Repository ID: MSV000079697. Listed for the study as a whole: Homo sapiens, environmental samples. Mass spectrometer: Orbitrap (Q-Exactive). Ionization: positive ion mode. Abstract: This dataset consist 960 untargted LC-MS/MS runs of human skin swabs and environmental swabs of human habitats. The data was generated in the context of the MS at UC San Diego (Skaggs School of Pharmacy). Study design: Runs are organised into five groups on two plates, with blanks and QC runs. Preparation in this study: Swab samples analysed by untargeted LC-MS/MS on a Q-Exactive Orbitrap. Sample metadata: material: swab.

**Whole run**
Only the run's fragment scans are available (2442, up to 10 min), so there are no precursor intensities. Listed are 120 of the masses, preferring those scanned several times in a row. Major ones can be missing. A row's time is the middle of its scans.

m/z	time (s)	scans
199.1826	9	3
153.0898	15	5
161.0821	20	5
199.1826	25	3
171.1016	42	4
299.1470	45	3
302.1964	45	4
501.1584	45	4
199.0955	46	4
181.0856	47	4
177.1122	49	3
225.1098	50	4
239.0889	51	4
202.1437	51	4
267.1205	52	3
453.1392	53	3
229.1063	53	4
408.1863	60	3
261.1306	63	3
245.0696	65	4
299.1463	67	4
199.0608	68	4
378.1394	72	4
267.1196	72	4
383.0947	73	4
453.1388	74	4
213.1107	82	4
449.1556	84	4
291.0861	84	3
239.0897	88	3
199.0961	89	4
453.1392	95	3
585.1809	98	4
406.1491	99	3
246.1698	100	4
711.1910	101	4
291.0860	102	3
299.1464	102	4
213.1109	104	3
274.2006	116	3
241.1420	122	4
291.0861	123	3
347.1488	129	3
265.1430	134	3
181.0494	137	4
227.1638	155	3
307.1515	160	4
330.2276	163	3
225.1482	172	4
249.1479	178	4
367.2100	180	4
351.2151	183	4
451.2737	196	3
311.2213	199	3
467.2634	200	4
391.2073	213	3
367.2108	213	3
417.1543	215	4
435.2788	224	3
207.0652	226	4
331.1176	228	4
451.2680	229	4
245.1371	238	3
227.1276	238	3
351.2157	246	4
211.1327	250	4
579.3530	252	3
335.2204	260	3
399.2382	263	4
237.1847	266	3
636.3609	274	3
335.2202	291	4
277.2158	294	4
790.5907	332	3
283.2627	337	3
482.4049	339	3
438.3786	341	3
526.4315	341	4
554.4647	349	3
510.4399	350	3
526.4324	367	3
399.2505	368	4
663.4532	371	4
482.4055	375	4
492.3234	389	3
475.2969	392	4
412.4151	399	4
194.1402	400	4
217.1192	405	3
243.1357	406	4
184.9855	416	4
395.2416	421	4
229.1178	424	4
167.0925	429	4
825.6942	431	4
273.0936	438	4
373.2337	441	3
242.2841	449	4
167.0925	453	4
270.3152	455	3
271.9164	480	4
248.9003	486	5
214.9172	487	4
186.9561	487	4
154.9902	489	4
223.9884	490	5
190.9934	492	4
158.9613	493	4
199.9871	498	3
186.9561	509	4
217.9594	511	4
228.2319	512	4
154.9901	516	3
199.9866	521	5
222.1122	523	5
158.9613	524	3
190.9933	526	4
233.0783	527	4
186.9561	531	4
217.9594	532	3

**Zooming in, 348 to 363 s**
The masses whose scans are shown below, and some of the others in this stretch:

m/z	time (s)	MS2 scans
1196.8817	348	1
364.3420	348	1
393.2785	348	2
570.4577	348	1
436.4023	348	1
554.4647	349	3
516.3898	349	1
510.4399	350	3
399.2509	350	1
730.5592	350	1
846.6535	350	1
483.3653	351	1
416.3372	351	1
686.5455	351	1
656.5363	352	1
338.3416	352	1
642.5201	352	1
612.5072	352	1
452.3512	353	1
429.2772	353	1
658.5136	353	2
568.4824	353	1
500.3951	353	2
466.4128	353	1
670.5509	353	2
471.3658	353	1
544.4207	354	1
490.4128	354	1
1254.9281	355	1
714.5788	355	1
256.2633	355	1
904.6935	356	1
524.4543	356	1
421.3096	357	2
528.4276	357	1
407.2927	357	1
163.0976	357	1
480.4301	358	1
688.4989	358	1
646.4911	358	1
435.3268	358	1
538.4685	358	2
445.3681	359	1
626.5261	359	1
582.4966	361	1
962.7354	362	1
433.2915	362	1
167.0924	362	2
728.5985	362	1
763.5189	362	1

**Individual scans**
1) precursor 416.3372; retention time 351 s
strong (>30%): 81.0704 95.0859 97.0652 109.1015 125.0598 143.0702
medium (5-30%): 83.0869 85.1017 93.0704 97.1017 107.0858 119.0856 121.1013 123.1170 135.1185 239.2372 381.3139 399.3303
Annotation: Ion C23H46NO5+, likely [M+NH4]+ of C23H42O5; structure open. Estimated probability 0.93.
Fragment ions:
239.2372 C16H31O+ (C7H15NO4 lost)
143.0702 C7H11O3+
125.0598 C7H9O2+
123.1170 C9H15+
119.0856 C9H11+
109.1015 C8H13+
107.0858 C8H11+
97.1017 C7H13+
97.0652 C6H9O+
95.0859 C7H11+
93.0704 C7H9+
85.1017 C6H13+
81.0704 C6H9+

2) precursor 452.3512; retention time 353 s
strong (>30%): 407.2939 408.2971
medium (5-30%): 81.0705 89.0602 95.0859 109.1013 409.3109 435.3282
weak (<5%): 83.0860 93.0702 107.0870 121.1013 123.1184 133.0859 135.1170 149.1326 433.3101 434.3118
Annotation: Ion formula probably C30H46NO2+. Estimated probability 0.80.
Fragment ions:
409.3109 C28H41O2+ (C2H5N lost)
407.2939 C28H39O2+ (C2H7N lost)
109.1013 C8H13+
95.0859 C7H11+
81.0705 C6H9+

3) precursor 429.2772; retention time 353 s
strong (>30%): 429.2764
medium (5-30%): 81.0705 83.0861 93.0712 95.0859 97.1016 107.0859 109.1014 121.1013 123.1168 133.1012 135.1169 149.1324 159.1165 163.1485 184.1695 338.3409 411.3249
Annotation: Ranked ion formulas (unconfirmed): C22H41N2O4S+ 0.10. Low-mass fragments fit 163.1485 C12H19+, 159.1165 C12H15+, 149.1324 C11H17+, 135.1169 C10H15+, 123.1168 C9H15+, 109.1014 C8H13+, 107.0859 C8H11+, 97.1016 C7H13+, 95.0859 C7H11+, 81.0705 C6H9+.

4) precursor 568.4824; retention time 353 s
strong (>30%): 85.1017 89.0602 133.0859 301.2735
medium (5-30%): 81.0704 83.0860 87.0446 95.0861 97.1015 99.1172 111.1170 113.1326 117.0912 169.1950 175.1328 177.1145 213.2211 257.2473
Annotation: Low-mass fragments fit 169.1950 C12H25+, 117.0912 C6H13O2+, 113.1326 C8H17+, 111.1170 C8H15+, 99.1172 C7H15+, 97.1015 C7H13+, 95.0861 C7H11+, 89.0602 C4H9O2+, 87.0446 C4H7O2+, 85.1017 C6H13+, 83.0860 C6H11+, 81.0704 C6H9+. Often a marker: 89.0602 (polyethylene glycol unit); isomers are possible.

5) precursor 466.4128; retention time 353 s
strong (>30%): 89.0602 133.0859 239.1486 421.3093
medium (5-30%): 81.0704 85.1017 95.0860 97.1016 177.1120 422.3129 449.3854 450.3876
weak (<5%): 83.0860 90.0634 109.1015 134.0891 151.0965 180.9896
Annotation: Losses from the precursor: NH3 to 449.3854. Low-mass fragments fit 97.1016 C7H13+, 95.0860 C7H11+, 89.0602 C4H9O2+, 85.1017 C6H13+, 81.0704 C6H9+. Often a marker: 89.0602 (polyethylene glycol unit); isomers are possible.

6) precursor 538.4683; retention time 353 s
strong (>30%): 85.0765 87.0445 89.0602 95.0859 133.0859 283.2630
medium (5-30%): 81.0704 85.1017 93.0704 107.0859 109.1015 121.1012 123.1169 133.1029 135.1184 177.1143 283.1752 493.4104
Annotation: Ion C29H64NO7+, likely [M+NH4]+ of C29H60O7; structure open. This scan alone may not settle the call. Estimated probability 0.73.
Fragment ions:
493.4104 C27H57O7+ (C2H7N lost)
283.2630 C18H35O2+
283.1752 C12H27O7+
123.1169 C9H15+
109.1015 C8H13+
107.0859 C8H11+
95.0859 C7H11+
93.0704 C7H9+
87.0445 C4H7O2+
85.1017 C6H13+
81.0704 C6H9+

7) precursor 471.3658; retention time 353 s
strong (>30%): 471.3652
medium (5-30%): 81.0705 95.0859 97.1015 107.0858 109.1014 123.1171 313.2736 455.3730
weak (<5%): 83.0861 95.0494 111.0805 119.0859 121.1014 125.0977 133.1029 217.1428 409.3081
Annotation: Ion formula probably C27H51O6+. Another ion of the same compound would help confirm this. Estimated probability 0.50.
Fragment ions:
471.3652 C27H51O6+ (precursor)
313.2736 C19H37O3+ (C8H14O3 lost)
217.1428 C11H21O4+
123.1171 C9H15+
119.0859 C9H11+
111.0805 C7H11O+
109.1014 C8H13+
107.0858 C8H11+
97.1015 C7H13+
95.0859 C7H11+
95.0494 C6H7O+
83.0861 C6H11+
81.0705 C6H9+

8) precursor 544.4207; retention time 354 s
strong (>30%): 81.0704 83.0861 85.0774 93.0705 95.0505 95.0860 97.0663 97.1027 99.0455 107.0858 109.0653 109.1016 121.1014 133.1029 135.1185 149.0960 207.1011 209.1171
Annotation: Composition C30H58NO7+; not identified further. This scan alone may not settle the call.

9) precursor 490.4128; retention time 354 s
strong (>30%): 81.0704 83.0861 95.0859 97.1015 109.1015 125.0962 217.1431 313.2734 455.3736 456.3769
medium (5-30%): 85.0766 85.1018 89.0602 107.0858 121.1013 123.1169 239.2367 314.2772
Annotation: Low-mass fragments fit 123.1169 C9H15+, 109.1015 C8H13+, 107.0858 C8H11+, 97.1015 C7H13+, 95.0859 C7H11+, 89.0602 C4H9O2+, 85.1018 C6H13+, 85.0766 C4H9N2+, 83.0861 C6H11+, 81.0704 C6H9+. Often a marker: 89.0602 (polyethylene glycol unit); isomers are possible.

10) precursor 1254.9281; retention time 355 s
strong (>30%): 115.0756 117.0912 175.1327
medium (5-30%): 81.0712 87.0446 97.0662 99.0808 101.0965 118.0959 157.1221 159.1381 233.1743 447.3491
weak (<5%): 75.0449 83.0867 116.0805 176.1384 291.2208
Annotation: Likely CC(O)COC(C)COC(C)COC(C)COC(C)COC(C)COC(C)COC(C)COC(C)COC(C)COC(C)COC(C)COC(C)COC(C)COC(C)COC(C)COC(C)COC(C)COC(C)COC(C)COC(C)CO (C63H128O22, [M+NH4]+). Estimated probability 0.76.
Possible structures for C63H128O22 [M+NH4]+ (probability):
76% CC(O)COC(C)COC(C)COC(C)COC(C)COC(C)COC(C)COC(C)COC(C)COC(C)COC(C)COC(C)COC(C)COC(C)COC(C)COC(C)COC(C)COC(C)COC(C)COC(C)COC(C)CO
24% something else
Fragment ions:
233.1743 C12H25O4+
175.1327 C9H19O3+
159.1381 C9H19O2+
157.1221 C9H17O2+
117.0912 C6H13O2+
115.0756 C6H11O2+
101.0965 C6H13O+
99.0808 C6H11O+
87.0446 C4H7O2+

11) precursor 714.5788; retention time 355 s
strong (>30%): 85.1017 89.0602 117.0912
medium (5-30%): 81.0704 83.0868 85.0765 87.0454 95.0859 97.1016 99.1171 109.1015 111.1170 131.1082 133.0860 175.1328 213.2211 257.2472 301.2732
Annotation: Low-mass fragments fit 117.0912 C6H13O2+, 111.1170 C8H15+, 109.1015 C8H13+, 99.1171 C7H15+, 97.1016 C7H13+, 95.0859 C7H11+, 89.0602 C4H9O2+, 85.1017 C6H13+, 85.0765 C4H9N2+, 81.0704 C6H9+. Often a marker: 89.0602 (polyethylene glycol unit); isomers are possible.

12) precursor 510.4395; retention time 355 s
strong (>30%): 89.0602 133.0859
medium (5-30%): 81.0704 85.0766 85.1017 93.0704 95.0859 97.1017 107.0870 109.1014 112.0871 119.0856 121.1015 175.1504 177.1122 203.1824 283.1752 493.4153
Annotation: Low-mass fragments fit 119.0856 C9H11+, 112.0871 C5H10N3+, 109.1014 C8H13+, 97.1017 C7H13+, 95.0859 C7H11+, 93.0704 C7H9+, 89.0602 C4H9O2+, 85.1017 C6H13+, 85.0766 C4H9N2+, 81.0704 C6H9+. Often a marker: 89.0602 (polyethylene glycol unit); isomers are possible.

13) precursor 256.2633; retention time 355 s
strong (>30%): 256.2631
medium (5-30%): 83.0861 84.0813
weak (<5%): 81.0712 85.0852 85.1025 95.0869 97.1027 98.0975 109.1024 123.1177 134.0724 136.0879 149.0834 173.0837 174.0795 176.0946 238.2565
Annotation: Composition C16H34NO+; not identified further. This scan alone may not settle the call. Estimated probability 0.93.
Fragment ions:
256.2631 C16H34NO+ (precursor)
123.1177 C9H15+
84.0813 C5H10N+ (C11H24O lost)
83.0861 C6H11+ (C10H23NO lost)

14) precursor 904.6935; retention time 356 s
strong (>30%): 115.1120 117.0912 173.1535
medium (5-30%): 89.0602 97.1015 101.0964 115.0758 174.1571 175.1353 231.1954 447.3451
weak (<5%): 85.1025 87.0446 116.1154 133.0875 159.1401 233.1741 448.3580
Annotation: Ion formula probably C46H98NO15+. Estimated probability 0.66. Likely class: Organooxygen compounds.
Possible structures for C46H94O15 [M+NH4]+ (probability):
43% CCCCOCC(C)OCC(C)OCC(C)OCC(C)OCC(C)OCC(C)OCC(C)OCC(C)OCC(C)OCC(C)OCC(C)OCC(C)OCC(C)OCC(C)O
9% CCCCOC(C)COC(C)COC(C)COC(C)COC(C)COC(C)COC(C)COC(C)COC(C)COC(C)COC(C)COC(C)COC(C)COC(C)CO
48% something else
Fragment ions:
447.3451 C28H47O4+
233.1741 C12H25O4+
231.1954 C13H27O3+
173.1535 C10H21O2+
117.0912 C6H13O2+
115.1120 C7H15O+
115.0758 C6H11O2+
101.0964 C6H13O+
97.1015 C7H13+
89.0602 C4H9O2+

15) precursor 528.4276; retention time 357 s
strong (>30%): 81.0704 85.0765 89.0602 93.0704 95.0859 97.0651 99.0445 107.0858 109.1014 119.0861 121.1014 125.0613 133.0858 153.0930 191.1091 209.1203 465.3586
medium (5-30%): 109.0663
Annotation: Low-mass fragments fit 119.0861 C9H11+, 109.1014 C8H13+, 107.0858 C8H11+, 99.0445 C5H7O2+, 97.0651 C6H9O+, 95.0859 C7H11+, 93.0704 C7H9+, 89.0602 C4H9O2+, 85.0765 C4H9N2+, 81.0704 C6H9+. Often a marker: 89.0602 (polyethylene glycol unit); isomers are possible.

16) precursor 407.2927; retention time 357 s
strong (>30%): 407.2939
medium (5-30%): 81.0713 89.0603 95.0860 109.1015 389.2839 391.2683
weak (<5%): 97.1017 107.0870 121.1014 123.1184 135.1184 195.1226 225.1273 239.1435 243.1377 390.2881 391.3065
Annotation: Low-mass fragments fit 109.1015 C8H13+, 97.1017 C7H13+, 95.0860 C7H11+, 89.0603 C4H9O2+. Often a marker: 89.0603 (polyethylene glycol unit); isomers are possible.

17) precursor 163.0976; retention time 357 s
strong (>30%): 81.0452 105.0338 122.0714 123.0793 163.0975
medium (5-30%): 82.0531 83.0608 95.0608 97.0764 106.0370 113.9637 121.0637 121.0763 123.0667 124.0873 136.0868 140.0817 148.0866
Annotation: Composition C8H11N4+; not identified further. Estimated probability 1.00.
Fragment ions:
163.0975 C8H11N4+ (precursor)
136.0868 C7H10N3+ (HCN lost)
124.0873 C6H10N3+ (C2HN lost)
122.0714 C6H8N3+ (C2H3N lost)
121.0763 C7H9N2+ (CH2N2 lost)
97.0764 C5H9N2+ (C3H2N2 lost)
95.0608 C5H7N2+ (C3H4N2 lost)
83.0608 C4H7N2+ (C4H4N2 lost)
81.0452 C4H5N2+ (C4H6N2 lost)

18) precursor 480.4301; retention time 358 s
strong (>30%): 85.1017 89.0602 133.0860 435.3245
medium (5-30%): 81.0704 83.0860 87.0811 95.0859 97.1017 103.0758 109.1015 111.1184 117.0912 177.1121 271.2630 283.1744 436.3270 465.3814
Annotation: Low-mass fragments fit 117.0912 C6H13O2+, 109.1015 C8H13+, 103.0758 C5H11O2+, 97.1017 C7H13+, 95.0859 C7H11+, 89.0602 C4H9O2+, 85.1017 C6H13+, 83.0860 C6H11+, 81.0704 C6H9+. Often a marker: 89.0602 (polyethylene glycol unit); isomers are possible.

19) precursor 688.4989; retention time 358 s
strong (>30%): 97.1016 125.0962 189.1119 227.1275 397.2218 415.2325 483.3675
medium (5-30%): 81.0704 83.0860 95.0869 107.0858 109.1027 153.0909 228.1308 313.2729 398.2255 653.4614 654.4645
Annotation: Ion formula probably C37H70NO10+.
Fragment ions:
653.4614 C37H65O9+ (H2O + NH3 lost)
483.3675 C28H51O6+
415.2325 C21H35O8+
313.2729 C19H37O3+
227.1275 C12H19O4+
189.1119 C9H17O4+
107.0858 C8H11+
97.1016 C7H13+
83.0860 C6H11+
81.0704 C6H9+

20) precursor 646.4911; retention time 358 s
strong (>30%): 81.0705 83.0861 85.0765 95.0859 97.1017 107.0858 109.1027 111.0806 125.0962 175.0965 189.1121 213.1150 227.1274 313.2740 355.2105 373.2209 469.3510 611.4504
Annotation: Low-mass fragments fit 111.0806 C7H11O+, 107.0858 C8H11+, 97.1017 C7H13+, 95.0859 C7H11+, 85.0765 C4H9N2+, 81.0705 C6H9+.

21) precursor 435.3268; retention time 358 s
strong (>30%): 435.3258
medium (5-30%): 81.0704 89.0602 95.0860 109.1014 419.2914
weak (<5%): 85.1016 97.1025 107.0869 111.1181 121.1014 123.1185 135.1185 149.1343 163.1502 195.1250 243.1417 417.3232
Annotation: Low-mass fragments fit 109.1014 C8H13+, 95.0860 C7H11+, 89.0602 C4H9O2+, 85.1016 C6H13+, 81.0704 C6H9+. Often a marker: 89.0602 (polyethylene glycol unit); isomers are possible.

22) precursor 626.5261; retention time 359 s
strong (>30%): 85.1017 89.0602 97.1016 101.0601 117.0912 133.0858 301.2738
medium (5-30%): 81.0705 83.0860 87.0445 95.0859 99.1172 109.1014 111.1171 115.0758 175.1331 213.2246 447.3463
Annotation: Low-mass fragments fit 117.0912 C6H13O2+, 115.0758 C6H11O2+, 111.1171 C8H15+, 109.1014 C8H13+, 101.0601 C5H9O2+, 99.1172 C7H15+, 97.1016 C7H13+, 95.0859 C7H11+, 89.0602 C4H9O2+, 87.0445 C4H7O2+, 85.1017 C6H13+, 83.0860 C6H11+. Often a marker: 89.0602 (polyethylene glycol unit); isomers are possible.

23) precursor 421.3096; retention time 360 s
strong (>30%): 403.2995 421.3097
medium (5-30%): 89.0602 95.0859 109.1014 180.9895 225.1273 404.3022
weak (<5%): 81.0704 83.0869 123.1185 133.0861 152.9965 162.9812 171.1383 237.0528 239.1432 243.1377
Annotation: Ion formula probably C29H41O2+. Estimated probability 0.82.
Fragment ions:
421.3097 C29H41O2+ (precursor)
403.2995 C29H39O+ (H2O lost)
243.1377 C16H19O2+ (C13H22 lost)
239.1432 C17H19O+ (C12H22O lost)
225.1273 C16H17O+ (C13H24O lost)
171.1383 C10H19O2+
109.1014 C8H13+
95.0859 C7H11+
81.0704 C6H9+

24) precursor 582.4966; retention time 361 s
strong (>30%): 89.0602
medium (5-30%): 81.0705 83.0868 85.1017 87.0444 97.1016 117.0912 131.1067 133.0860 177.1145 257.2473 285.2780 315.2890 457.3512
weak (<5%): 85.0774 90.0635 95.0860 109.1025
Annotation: Low-mass fragments fit 131.1067 C7H15O2+, 117.0912 C6H13O2+, 97.1016 C7H13+, 89.0602 C4H9O2+, 87.0444 C4H7O2+, 85.1017 C6H13+, 81.0705 C6H9+. Often a marker: 89.0602 (polyethylene glycol unit); isomers are possible.

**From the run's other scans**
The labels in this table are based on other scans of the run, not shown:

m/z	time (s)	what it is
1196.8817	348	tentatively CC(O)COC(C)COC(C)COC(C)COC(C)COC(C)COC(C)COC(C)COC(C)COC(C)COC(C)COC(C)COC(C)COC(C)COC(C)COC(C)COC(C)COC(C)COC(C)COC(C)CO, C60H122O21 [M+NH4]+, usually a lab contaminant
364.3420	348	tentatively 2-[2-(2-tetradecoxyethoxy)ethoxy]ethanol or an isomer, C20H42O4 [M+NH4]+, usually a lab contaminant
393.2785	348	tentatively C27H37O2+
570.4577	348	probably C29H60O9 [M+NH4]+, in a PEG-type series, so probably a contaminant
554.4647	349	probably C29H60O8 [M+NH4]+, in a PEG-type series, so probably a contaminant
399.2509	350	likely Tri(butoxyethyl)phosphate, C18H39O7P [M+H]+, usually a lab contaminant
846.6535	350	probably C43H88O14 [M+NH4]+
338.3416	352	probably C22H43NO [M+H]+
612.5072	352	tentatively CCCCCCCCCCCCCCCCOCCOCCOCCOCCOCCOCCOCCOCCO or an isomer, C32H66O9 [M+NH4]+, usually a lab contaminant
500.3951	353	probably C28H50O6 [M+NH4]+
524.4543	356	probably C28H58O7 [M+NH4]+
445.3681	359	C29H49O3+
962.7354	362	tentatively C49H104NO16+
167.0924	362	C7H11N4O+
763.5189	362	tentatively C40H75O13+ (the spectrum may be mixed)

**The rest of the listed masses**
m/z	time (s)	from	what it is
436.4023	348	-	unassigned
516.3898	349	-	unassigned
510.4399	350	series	likely an ethoxylated polymer, in a series 44.026 Da apart in neutral mass
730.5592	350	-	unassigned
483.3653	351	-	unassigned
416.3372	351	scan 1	probably C23H42O5 [M+NH4]+
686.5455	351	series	likely an ethoxylated polymer, in a series 44.026 Da apart in neutral mass
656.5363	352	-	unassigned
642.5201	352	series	likely an ethoxylated polymer, in a series 44.026 Da apart in neutral mass
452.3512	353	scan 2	tentatively C30H46NO2+
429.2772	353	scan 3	unassigned
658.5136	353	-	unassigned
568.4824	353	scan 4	unassigned
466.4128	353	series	likely an ethoxylated polymer, in a series 44.026 Da apart in neutral mass
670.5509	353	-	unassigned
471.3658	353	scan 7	tentatively C27H51O6+
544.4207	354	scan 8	probably C30H58NO7+
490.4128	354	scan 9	unassigned
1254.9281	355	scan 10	likely CC(O)COC(C)COC(C)COC(C)COC(C)COC(C)COC(C)COC(C)COC(C)COC(C)COC(C)COC(C)COC(C)COC(C)COC(C)COC(C)COC(C)COC(C)COC(C)COC(C)COC(C)CO, C63H128O22 [M+NH4]+, usually a lab contaminant
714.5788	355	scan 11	unassigned
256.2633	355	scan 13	probably C16H34NO+
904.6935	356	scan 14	tentatively C46H98NO15+
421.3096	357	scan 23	tentatively C29H41O2+
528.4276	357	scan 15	unassigned
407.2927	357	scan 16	unassigned
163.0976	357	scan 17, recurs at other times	C8H11N4+ (perhaps background, or a peak's tail)
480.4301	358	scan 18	unassigned
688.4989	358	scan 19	tentatively C37H70NO10+
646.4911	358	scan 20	unassigned
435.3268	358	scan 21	unassigned
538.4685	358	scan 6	probably C29H60O7 [M+NH4]+
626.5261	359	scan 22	unassigned
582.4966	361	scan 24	unassigned
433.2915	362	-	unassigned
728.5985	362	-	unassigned